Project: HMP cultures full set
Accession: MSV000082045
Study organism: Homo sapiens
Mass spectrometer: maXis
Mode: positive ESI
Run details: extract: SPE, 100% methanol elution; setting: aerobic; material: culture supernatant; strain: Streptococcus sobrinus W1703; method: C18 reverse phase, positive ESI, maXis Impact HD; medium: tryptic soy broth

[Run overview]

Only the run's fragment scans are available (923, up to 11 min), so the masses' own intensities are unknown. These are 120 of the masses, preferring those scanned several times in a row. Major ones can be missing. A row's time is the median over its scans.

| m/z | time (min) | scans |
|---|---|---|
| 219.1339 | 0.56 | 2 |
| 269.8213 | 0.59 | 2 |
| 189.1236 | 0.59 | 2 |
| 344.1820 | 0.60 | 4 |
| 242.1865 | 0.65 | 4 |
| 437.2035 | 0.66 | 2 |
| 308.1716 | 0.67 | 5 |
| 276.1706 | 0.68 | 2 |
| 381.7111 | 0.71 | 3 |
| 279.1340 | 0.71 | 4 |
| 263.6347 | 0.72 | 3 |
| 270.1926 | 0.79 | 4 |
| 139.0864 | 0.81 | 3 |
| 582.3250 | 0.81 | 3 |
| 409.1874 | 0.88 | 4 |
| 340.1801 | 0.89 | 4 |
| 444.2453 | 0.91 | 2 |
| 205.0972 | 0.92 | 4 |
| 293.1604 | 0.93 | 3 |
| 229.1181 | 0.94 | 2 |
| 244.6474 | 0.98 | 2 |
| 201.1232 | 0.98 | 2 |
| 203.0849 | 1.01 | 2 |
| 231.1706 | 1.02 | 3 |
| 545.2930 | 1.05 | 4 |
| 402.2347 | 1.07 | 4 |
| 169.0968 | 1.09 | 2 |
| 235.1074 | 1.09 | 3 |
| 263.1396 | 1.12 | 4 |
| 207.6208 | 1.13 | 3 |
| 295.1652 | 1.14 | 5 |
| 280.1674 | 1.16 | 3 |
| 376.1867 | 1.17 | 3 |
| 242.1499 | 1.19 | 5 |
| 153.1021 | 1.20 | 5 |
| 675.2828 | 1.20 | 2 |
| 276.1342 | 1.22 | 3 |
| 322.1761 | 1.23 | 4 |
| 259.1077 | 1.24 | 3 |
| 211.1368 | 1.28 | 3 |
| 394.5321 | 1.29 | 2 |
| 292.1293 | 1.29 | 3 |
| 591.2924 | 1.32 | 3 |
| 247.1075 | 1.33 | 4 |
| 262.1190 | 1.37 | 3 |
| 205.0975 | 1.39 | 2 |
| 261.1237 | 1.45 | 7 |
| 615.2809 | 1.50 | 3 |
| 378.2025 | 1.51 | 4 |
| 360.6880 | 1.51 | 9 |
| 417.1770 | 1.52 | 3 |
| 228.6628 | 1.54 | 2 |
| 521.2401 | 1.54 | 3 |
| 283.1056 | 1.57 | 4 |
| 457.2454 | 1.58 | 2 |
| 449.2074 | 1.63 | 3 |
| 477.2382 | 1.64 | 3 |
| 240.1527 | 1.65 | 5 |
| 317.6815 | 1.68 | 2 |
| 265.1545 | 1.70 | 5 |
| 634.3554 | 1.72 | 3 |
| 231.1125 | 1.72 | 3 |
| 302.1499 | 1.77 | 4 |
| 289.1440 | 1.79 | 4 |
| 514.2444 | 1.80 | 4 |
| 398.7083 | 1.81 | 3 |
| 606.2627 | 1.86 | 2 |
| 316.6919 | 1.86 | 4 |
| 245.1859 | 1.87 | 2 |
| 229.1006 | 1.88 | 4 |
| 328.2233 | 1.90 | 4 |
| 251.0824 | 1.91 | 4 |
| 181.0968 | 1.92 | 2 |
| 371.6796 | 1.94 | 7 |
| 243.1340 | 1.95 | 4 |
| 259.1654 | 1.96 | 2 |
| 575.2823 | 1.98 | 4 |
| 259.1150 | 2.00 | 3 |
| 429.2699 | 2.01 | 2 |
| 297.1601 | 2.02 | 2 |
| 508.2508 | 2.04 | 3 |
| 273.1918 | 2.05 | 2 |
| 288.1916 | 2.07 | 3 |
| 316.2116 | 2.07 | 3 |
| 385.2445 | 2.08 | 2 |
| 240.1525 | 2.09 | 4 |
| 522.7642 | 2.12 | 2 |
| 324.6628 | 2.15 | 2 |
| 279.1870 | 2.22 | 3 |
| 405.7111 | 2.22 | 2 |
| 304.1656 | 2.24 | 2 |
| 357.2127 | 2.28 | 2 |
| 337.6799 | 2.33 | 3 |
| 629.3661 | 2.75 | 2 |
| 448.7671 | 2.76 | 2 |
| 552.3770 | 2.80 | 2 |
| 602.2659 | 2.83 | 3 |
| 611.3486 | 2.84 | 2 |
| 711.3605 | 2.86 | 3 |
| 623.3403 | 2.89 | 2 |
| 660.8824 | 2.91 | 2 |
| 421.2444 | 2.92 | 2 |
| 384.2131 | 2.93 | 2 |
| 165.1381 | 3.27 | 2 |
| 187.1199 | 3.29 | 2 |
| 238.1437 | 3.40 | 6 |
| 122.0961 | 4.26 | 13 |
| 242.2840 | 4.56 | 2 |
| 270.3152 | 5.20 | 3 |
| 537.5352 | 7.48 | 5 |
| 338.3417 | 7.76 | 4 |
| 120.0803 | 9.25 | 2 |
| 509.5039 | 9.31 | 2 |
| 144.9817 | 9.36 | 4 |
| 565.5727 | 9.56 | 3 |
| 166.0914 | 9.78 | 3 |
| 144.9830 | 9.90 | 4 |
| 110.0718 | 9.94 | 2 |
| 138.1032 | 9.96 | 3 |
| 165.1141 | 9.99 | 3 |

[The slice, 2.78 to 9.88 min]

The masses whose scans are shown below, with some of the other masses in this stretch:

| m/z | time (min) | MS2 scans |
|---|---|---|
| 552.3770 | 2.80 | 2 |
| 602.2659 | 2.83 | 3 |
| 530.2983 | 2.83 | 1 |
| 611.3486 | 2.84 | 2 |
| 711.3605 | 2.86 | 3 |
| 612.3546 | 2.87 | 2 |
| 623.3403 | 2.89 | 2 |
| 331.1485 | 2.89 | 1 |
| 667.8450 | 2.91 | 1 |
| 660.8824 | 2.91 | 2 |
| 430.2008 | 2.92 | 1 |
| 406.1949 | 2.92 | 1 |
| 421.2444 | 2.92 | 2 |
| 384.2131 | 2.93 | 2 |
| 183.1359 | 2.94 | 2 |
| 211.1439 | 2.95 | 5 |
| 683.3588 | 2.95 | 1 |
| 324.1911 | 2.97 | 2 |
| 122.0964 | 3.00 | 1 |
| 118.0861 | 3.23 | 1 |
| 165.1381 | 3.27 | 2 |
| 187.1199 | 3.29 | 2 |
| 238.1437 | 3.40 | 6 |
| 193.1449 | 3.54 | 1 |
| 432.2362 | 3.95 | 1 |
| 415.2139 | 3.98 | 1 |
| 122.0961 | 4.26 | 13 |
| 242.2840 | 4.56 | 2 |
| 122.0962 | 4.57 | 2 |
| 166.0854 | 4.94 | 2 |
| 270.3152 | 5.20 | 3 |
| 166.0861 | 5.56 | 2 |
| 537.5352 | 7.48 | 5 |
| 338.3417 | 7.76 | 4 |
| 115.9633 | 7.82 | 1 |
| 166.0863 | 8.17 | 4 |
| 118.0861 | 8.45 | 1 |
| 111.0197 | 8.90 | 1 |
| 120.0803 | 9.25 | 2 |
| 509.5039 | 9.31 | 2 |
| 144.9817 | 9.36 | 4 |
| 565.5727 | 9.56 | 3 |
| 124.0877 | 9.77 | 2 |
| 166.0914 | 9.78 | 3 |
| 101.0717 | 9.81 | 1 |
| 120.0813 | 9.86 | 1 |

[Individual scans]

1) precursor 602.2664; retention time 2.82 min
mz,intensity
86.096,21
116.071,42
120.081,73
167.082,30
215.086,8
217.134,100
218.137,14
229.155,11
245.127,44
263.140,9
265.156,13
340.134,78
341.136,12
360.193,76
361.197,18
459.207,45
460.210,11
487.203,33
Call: C29H40N5O7S+; most likely C29H39N5O7S as [M+H]+. No structure assigned. Estimated probability 0.98.
Ranked candidates for C29H39N5O7S [M+H]+: CSCCC(NC(=O)C1CCC(=O)N1)C(=O)N1CCCC1C(=O)NC(Cc1ccccc1)C(=O)N1CCCC1C(=O)O (in silico): 0.21; something else: 0.79
Assigned peaks: 263.140 C14H19N2O3+; 245.127 C14H17N2O2+; 229.155 C11H21N2O3+; 217.134 C13H17N2O+; 167.082 C8H11N2O2+; 120.081 C8H10N+; 116.071 C5H10NO2+; 86.096 C5H12N+

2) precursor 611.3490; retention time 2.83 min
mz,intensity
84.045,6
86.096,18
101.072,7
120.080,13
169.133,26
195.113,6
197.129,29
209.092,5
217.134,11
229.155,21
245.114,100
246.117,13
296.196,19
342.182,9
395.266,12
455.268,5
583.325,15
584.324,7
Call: Small ions: 120.080 C8H10N+, 101.072 C4H9N2O+, 86.096 C5H12N+, 84.045 C4H6NO+.

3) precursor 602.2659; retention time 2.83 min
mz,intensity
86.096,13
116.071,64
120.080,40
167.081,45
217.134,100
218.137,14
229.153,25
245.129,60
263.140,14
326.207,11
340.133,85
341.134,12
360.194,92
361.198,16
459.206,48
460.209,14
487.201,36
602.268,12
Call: C29H40N5O7S+; most likely C29H39N5O7S as [M+H]+. No structure assigned. Estimated probability 0.95.
Ranked candidates for C29H39N5O7S [M+H]+: CSCCC(NC(=O)C1CCC(=O)N1)C(=O)N1CCCC1C(=O)NC(Cc1ccccc1)C(=O)N1CCCC1C(=O)O (in silico): 0.22; something else: 0.78
Assigned peaks: 602.268 precursor; 487.201 C24H31N4O5S+; 326.207 C16H28N3O4+; 245.129 C14H17N2O2+; 229.153 C11H21N2O3+; 217.134 C13H17N2O+; 167.081 C8H11N2O2+; 120.080 C8H10N+; 116.071 C5H10NO2+; 86.096 C5H12N+

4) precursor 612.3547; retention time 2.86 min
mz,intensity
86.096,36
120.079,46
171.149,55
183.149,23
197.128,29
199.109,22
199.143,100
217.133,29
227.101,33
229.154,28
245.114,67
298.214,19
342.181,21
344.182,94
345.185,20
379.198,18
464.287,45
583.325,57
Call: Small ions: 86.096 C5H12N+.

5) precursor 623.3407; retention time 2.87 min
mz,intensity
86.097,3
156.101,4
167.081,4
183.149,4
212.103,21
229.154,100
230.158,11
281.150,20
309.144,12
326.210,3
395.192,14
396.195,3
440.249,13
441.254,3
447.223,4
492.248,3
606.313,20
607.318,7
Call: C29H47N6O9+; most likely C29H46N6O9 as [M+H]+. No structure assigned. Estimated probability 0.96.
Assigned peaks: 606.313 C29H44N5O9+ (NH3 lost); 440.249 C20H34N5O6+; 395.192 C18H27N4O6+; 229.154 C11H21N2O3+; 212.103 C9H14N3O3+; 167.081 C8H11N2O2+; 156.101 C8H14NO2+

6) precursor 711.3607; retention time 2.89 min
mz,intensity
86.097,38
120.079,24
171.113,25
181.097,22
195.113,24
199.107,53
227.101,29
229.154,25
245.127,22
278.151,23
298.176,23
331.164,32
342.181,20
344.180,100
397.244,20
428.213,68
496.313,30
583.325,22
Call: Small ions: 86.097 C5H12N+.

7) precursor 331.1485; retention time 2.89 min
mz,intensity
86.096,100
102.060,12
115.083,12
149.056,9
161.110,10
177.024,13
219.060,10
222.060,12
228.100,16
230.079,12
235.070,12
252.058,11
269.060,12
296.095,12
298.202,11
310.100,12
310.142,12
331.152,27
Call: Small ions: 86.096 C5H12N+.

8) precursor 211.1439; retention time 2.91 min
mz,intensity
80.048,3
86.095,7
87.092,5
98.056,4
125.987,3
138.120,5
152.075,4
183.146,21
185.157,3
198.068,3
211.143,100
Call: C11H19N2O2+; most likely C11H18N2O2 as [M+H]+. No structure assigned.

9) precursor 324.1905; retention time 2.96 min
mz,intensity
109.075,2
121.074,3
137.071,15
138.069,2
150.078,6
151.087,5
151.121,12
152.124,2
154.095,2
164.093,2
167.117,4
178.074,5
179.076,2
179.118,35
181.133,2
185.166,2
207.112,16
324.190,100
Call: C16H26N3O4+; most likely C16H25N3O4 as [M+H]+. No structure assigned. Estimated probability 0.95.
Assigned peaks: 324.190 precursor; 207.112 C11H15N2O2+; 181.133 C10H17N2O+; 179.118 C10H15N2O+; 178.074 C9H10N2O2+•; 167.117 C9H15N2O+; 151.087 C8H11N2O+; 150.078 C8H10N2O+•; 137.071 C7H9N2O+; 109.075 C6H9N2+

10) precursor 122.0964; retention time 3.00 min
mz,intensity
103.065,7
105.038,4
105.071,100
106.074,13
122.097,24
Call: The ion is C8H12N+. Estimated probability 1.00.
Assigned peaks: 122.097 precursor; 105.071 C8H9+ (NH3 lost)

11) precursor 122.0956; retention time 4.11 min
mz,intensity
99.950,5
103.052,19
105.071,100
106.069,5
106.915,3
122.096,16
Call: The ion is C8H12N+. Estimated probability 1.00. Class: Benzene and substituted derivatives.
Assigned peaks: 122.096 precursor; 105.071 C8H9+ (NH3 lost)

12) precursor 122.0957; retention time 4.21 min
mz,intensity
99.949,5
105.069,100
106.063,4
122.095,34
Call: The ion is C8H12N+. Estimated probability 0.97.
Assigned peaks: 122.095 precursor; 105.069 C8H9+ (NH3 lost)

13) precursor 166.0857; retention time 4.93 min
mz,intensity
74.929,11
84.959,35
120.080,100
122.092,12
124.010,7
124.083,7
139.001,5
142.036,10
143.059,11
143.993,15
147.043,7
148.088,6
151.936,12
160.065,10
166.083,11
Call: C9H12NO2+; most likely C9H11NO2 as [M+H]+. No structure assigned. Estimated probability 0.95.
Ranked candidates for C9H11NO2 [M+H]+: Phenylalanine, NC(Cc1ccccc1)C(=O)O: 0.15; 1,2,3,5-tetrahydroindolizine-5-carboxylic acid, O=C(O)C1C=CC=C2CCCN21: 0.05; something else: 0.80
Assigned peaks: 120.080 C8H10N+ (CH2O2 lost)

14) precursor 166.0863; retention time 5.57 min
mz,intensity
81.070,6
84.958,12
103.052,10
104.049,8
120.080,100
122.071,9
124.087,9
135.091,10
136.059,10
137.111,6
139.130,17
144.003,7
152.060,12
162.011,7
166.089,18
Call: C9H12NO2+; most likely C9H11NO2 as [M+H]+. No structure assigned. Estimated probability 0.94.
Ranked candidates for C9H11NO2 [M+H]+: Phenylalanine, NC(Cc1ccccc1)C(=O)O: 0.34; something else: 0.66
Assigned peaks: 120.080 C8H10N+ (CH2O2 lost); 104.049 C7H6N+ (C2H6O2 lost); 81.070 C6H9+ (C3H3NO2 lost)

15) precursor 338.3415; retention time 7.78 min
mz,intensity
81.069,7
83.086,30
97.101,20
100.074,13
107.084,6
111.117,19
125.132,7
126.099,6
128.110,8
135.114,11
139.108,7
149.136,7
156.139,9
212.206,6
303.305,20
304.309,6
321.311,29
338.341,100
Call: C22H44NO+; most likely C22H43NO as [M+H]+. No structure assigned. Estimated probability 0.92.
Assigned peaks: 338.341 precursor; 303.305 C22H39+ (H2O + NH3 lost); 156.139 C9H18NO+; 125.132 C9H17+; 111.117 C8H15+; 107.084 C8H11+; 100.074 C5H10NO+; 97.101 C7H13+; 83.086 C6H11+; 81.069 C6H9+

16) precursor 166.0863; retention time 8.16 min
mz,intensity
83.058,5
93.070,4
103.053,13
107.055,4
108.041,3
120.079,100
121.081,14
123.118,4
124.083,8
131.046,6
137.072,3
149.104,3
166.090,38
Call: Putatively Phenylalanine (C9H11NO2, [M+H]+): NC(Cc1ccccc1)C(=O)O.
Assigned peaks: 120.079 C8H10N+ (CH2O2 lost); 103.053 C8H7+ (CH5NO2 lost); 93.070 C7H9+ (C2H3NO2 lost)

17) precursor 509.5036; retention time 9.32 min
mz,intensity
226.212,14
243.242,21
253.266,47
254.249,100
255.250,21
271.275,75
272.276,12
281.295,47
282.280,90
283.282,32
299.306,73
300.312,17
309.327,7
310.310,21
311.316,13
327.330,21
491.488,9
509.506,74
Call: C32H65N2O2+; most likely C32H64N2O2 as [M+H]+. No structure assigned. Estimated probability 0.93.
Ranked candidates for C32H64N2O2 [M+H]+: N-[2-(tetradecanoylamino)ethyl]hexadecanamide, CCCCCCCCCCCCCCCC(=O)NCCNC(=O)CCCCCCCCCCCCC: 0.50; something else: 0.50
Assigned peaks: 509.506 precursor; 310.310 C20H40NO+; 309.327 C20H41N2+; 299.306 C18H39N2O+; 282.280 C18H36NO+; 281.295 C18H37N2+; 271.275 C16H35N2O+; 254.249 C16H32NO+; 243.242 C14H31N2O+

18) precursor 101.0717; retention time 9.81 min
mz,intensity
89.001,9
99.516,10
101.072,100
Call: Best ion formula, uncertain: C4H9N2O+. This scan alone may not settle the call.

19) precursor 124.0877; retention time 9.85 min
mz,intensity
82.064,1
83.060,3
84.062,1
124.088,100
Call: The ion is C6H10N3+. Estimated probability 0.92.
Assigned peaks: 124.088 precursor; 83.060 C4H7N2+ (C2H3N lost)

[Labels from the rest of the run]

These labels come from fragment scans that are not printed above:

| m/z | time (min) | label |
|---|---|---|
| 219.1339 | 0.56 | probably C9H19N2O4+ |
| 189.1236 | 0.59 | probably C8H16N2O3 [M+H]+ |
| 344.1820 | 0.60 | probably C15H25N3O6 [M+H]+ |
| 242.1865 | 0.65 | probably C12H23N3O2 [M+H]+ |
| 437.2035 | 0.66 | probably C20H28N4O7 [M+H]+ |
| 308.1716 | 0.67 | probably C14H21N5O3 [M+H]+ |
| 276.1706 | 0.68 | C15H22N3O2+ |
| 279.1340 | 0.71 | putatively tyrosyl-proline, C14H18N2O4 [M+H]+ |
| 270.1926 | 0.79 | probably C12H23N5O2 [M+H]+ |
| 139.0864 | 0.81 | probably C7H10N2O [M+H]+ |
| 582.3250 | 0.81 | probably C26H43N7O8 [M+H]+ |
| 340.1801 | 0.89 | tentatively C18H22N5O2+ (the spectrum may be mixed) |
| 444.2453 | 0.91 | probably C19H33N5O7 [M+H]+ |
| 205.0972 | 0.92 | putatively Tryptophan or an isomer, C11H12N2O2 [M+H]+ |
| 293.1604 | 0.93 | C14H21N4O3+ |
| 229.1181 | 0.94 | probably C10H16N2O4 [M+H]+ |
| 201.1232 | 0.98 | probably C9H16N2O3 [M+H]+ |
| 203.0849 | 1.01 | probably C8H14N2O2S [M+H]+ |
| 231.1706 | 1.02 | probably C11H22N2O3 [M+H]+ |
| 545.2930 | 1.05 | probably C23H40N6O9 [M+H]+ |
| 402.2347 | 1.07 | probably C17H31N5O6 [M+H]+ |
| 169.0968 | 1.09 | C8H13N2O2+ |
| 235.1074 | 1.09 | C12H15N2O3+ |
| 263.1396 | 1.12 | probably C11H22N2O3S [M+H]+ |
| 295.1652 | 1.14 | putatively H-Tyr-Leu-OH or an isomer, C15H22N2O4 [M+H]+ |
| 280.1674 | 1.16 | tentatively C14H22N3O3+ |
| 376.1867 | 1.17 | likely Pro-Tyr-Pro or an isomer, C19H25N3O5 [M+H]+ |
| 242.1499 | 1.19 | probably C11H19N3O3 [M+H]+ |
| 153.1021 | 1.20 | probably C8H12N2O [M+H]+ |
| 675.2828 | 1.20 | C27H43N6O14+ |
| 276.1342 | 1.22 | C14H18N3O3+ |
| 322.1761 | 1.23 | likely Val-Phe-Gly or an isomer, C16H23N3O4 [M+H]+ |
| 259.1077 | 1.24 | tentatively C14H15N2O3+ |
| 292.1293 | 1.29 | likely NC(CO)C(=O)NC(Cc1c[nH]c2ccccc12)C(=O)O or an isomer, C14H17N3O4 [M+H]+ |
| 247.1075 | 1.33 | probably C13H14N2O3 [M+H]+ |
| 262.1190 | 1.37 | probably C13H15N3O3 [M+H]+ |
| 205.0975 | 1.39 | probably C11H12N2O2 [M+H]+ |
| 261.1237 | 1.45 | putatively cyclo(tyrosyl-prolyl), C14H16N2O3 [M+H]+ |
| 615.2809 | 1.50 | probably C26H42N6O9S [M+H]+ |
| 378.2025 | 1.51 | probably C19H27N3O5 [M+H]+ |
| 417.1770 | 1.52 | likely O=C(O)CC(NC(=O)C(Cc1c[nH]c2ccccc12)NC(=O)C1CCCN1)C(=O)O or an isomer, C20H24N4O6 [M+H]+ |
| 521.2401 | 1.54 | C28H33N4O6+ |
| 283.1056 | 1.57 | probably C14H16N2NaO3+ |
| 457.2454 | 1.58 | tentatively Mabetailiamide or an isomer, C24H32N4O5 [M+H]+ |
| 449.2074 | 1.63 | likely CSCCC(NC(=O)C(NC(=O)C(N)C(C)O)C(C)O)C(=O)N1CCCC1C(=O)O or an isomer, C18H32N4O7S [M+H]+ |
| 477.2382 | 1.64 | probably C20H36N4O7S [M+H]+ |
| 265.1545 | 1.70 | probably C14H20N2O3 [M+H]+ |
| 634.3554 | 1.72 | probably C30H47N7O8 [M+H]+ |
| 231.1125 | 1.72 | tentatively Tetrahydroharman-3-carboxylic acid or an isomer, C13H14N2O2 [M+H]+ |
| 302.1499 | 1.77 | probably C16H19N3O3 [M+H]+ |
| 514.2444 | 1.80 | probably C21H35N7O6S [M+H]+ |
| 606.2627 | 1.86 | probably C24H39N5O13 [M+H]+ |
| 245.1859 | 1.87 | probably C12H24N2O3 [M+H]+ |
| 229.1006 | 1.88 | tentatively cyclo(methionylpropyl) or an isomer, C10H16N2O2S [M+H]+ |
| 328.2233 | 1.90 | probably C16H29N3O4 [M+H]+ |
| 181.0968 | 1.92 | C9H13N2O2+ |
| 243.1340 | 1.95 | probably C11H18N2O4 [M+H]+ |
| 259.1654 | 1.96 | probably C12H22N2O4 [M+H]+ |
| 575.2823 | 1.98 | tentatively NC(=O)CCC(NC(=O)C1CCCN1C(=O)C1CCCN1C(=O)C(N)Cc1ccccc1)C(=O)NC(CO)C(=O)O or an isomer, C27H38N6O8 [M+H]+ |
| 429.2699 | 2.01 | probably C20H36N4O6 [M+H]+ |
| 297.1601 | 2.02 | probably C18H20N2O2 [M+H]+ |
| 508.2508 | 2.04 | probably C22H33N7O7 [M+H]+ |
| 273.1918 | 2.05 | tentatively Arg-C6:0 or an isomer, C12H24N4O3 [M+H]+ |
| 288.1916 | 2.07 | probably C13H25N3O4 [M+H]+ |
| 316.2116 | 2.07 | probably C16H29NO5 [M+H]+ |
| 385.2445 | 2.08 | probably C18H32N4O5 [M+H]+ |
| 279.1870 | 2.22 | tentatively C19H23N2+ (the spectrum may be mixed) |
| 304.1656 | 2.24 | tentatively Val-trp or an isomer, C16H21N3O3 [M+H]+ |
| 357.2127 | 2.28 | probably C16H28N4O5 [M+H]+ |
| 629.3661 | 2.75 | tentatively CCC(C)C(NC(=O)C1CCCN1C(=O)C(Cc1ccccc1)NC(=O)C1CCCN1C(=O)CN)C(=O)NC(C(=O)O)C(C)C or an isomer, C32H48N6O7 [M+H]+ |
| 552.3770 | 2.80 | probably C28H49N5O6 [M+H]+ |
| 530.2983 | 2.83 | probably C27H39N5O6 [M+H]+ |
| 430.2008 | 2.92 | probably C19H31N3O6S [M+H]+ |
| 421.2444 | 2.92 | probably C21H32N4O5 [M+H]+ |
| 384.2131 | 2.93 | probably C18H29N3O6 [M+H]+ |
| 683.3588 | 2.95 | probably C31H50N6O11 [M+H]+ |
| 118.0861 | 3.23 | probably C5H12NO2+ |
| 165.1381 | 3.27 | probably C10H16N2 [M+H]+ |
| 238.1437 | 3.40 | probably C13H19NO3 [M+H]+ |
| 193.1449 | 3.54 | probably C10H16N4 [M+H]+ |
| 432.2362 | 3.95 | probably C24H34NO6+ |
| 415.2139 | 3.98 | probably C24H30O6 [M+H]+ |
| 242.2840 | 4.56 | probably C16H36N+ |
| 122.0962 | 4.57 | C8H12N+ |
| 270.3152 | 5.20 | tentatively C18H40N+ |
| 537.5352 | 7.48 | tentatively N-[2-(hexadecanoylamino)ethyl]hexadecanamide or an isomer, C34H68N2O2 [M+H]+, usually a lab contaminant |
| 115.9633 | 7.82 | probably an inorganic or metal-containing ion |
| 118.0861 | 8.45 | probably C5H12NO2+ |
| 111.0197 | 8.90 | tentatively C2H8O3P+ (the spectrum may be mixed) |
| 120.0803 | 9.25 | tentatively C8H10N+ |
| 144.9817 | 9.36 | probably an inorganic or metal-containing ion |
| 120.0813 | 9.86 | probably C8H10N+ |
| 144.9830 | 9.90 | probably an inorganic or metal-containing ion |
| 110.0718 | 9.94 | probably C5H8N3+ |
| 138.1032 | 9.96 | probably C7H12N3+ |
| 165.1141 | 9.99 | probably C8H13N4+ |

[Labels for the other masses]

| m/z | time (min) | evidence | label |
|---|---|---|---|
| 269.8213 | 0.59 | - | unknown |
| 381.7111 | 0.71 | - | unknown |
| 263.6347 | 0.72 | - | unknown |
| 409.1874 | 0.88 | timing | probably [2M+H]+ of the molecule that gives 205.0972 (putatively Tryptophan or an isomer) |
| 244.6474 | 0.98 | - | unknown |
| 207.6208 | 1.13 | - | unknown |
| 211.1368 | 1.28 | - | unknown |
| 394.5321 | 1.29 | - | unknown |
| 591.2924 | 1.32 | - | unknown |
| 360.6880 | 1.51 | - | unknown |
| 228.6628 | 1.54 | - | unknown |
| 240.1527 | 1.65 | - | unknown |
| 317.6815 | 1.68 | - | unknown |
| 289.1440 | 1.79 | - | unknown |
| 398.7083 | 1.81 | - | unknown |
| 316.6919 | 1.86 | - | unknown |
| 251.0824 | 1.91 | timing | probably [M+Na]+ of the molecule that gives 229.1006 (tentatively cyclo(methionylpropyl) or an isomer) |
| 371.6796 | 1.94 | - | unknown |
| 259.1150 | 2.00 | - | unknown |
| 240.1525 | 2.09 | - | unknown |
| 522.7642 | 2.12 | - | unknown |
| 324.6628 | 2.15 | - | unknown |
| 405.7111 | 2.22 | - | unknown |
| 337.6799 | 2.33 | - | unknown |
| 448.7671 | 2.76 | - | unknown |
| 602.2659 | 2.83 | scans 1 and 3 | probably C29H39N5O7S [M+H]+ |
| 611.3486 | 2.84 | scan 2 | unknown |
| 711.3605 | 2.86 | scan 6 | unknown |
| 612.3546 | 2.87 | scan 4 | unknown |
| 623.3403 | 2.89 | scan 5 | probably C29H46N6O9 [M+H]+ |
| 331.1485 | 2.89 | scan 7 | unknown |
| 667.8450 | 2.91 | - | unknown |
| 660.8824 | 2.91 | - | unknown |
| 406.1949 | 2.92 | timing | probably [M+Na]+ of the molecule that gives 384.2131 (C18H29N3O6) |
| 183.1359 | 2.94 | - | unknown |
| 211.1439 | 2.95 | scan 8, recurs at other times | probably C11H18N2O2 [M+H]+ (perhaps background, or a peak's tail) |
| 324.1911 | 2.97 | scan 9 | probably C16H25N3O4 [M+H]+ |
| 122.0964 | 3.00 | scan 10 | C8H12N+ |
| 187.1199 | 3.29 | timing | probably [M+Na]+ of the molecule that gives 165.1381 (C10H16N2) |
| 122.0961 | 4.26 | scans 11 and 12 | C8H12N+ |
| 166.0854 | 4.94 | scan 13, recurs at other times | probably C9H11NO2 [M+H]+ (perhaps background, or a peak's tail) |
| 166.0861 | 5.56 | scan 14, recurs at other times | probably C9H11NO2 [M+H]+ (perhaps background, or a peak's tail) |
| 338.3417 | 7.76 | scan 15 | probably C22H43NO [M+H]+ |
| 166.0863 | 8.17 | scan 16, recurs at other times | putatively Phenylalanine, C9H11NO2 [M+H]+ (perhaps background, or a peak's tail) |
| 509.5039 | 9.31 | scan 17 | probably C32H64N2O2 [M+H]+ |
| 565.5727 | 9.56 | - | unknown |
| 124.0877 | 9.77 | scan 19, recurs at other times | C6H10N3+ (perhaps background, or a peak's tail) |
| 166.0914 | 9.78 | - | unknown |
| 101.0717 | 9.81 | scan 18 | tentatively C4H9N2O+ |

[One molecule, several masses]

- At 0.92 min, 2 masses probably come from one molecule, putatively Tryptophan or an isomer (C11H12N2O2): 205.0972 [M+H]+ and 409.1874 [2M+H]+.
- At 1.88 min, 2 masses probably come from one molecule, tentatively cyclo(methionylpropyl) or an isomer (C10H16N2O2S): 229.1006 [M+H]+ and 251.0824 [M+Na]+.
- At 2.93 min, 2 masses probably come from one molecule, C18H29N3O6: 384.2131 [M+H]+ and 406.1949 [M+Na]+.
- At 3.27 min, 2 masses probably come from one molecule, C10H16N2: 165.1381 [M+H]+ and 187.1199 [M+Na]+.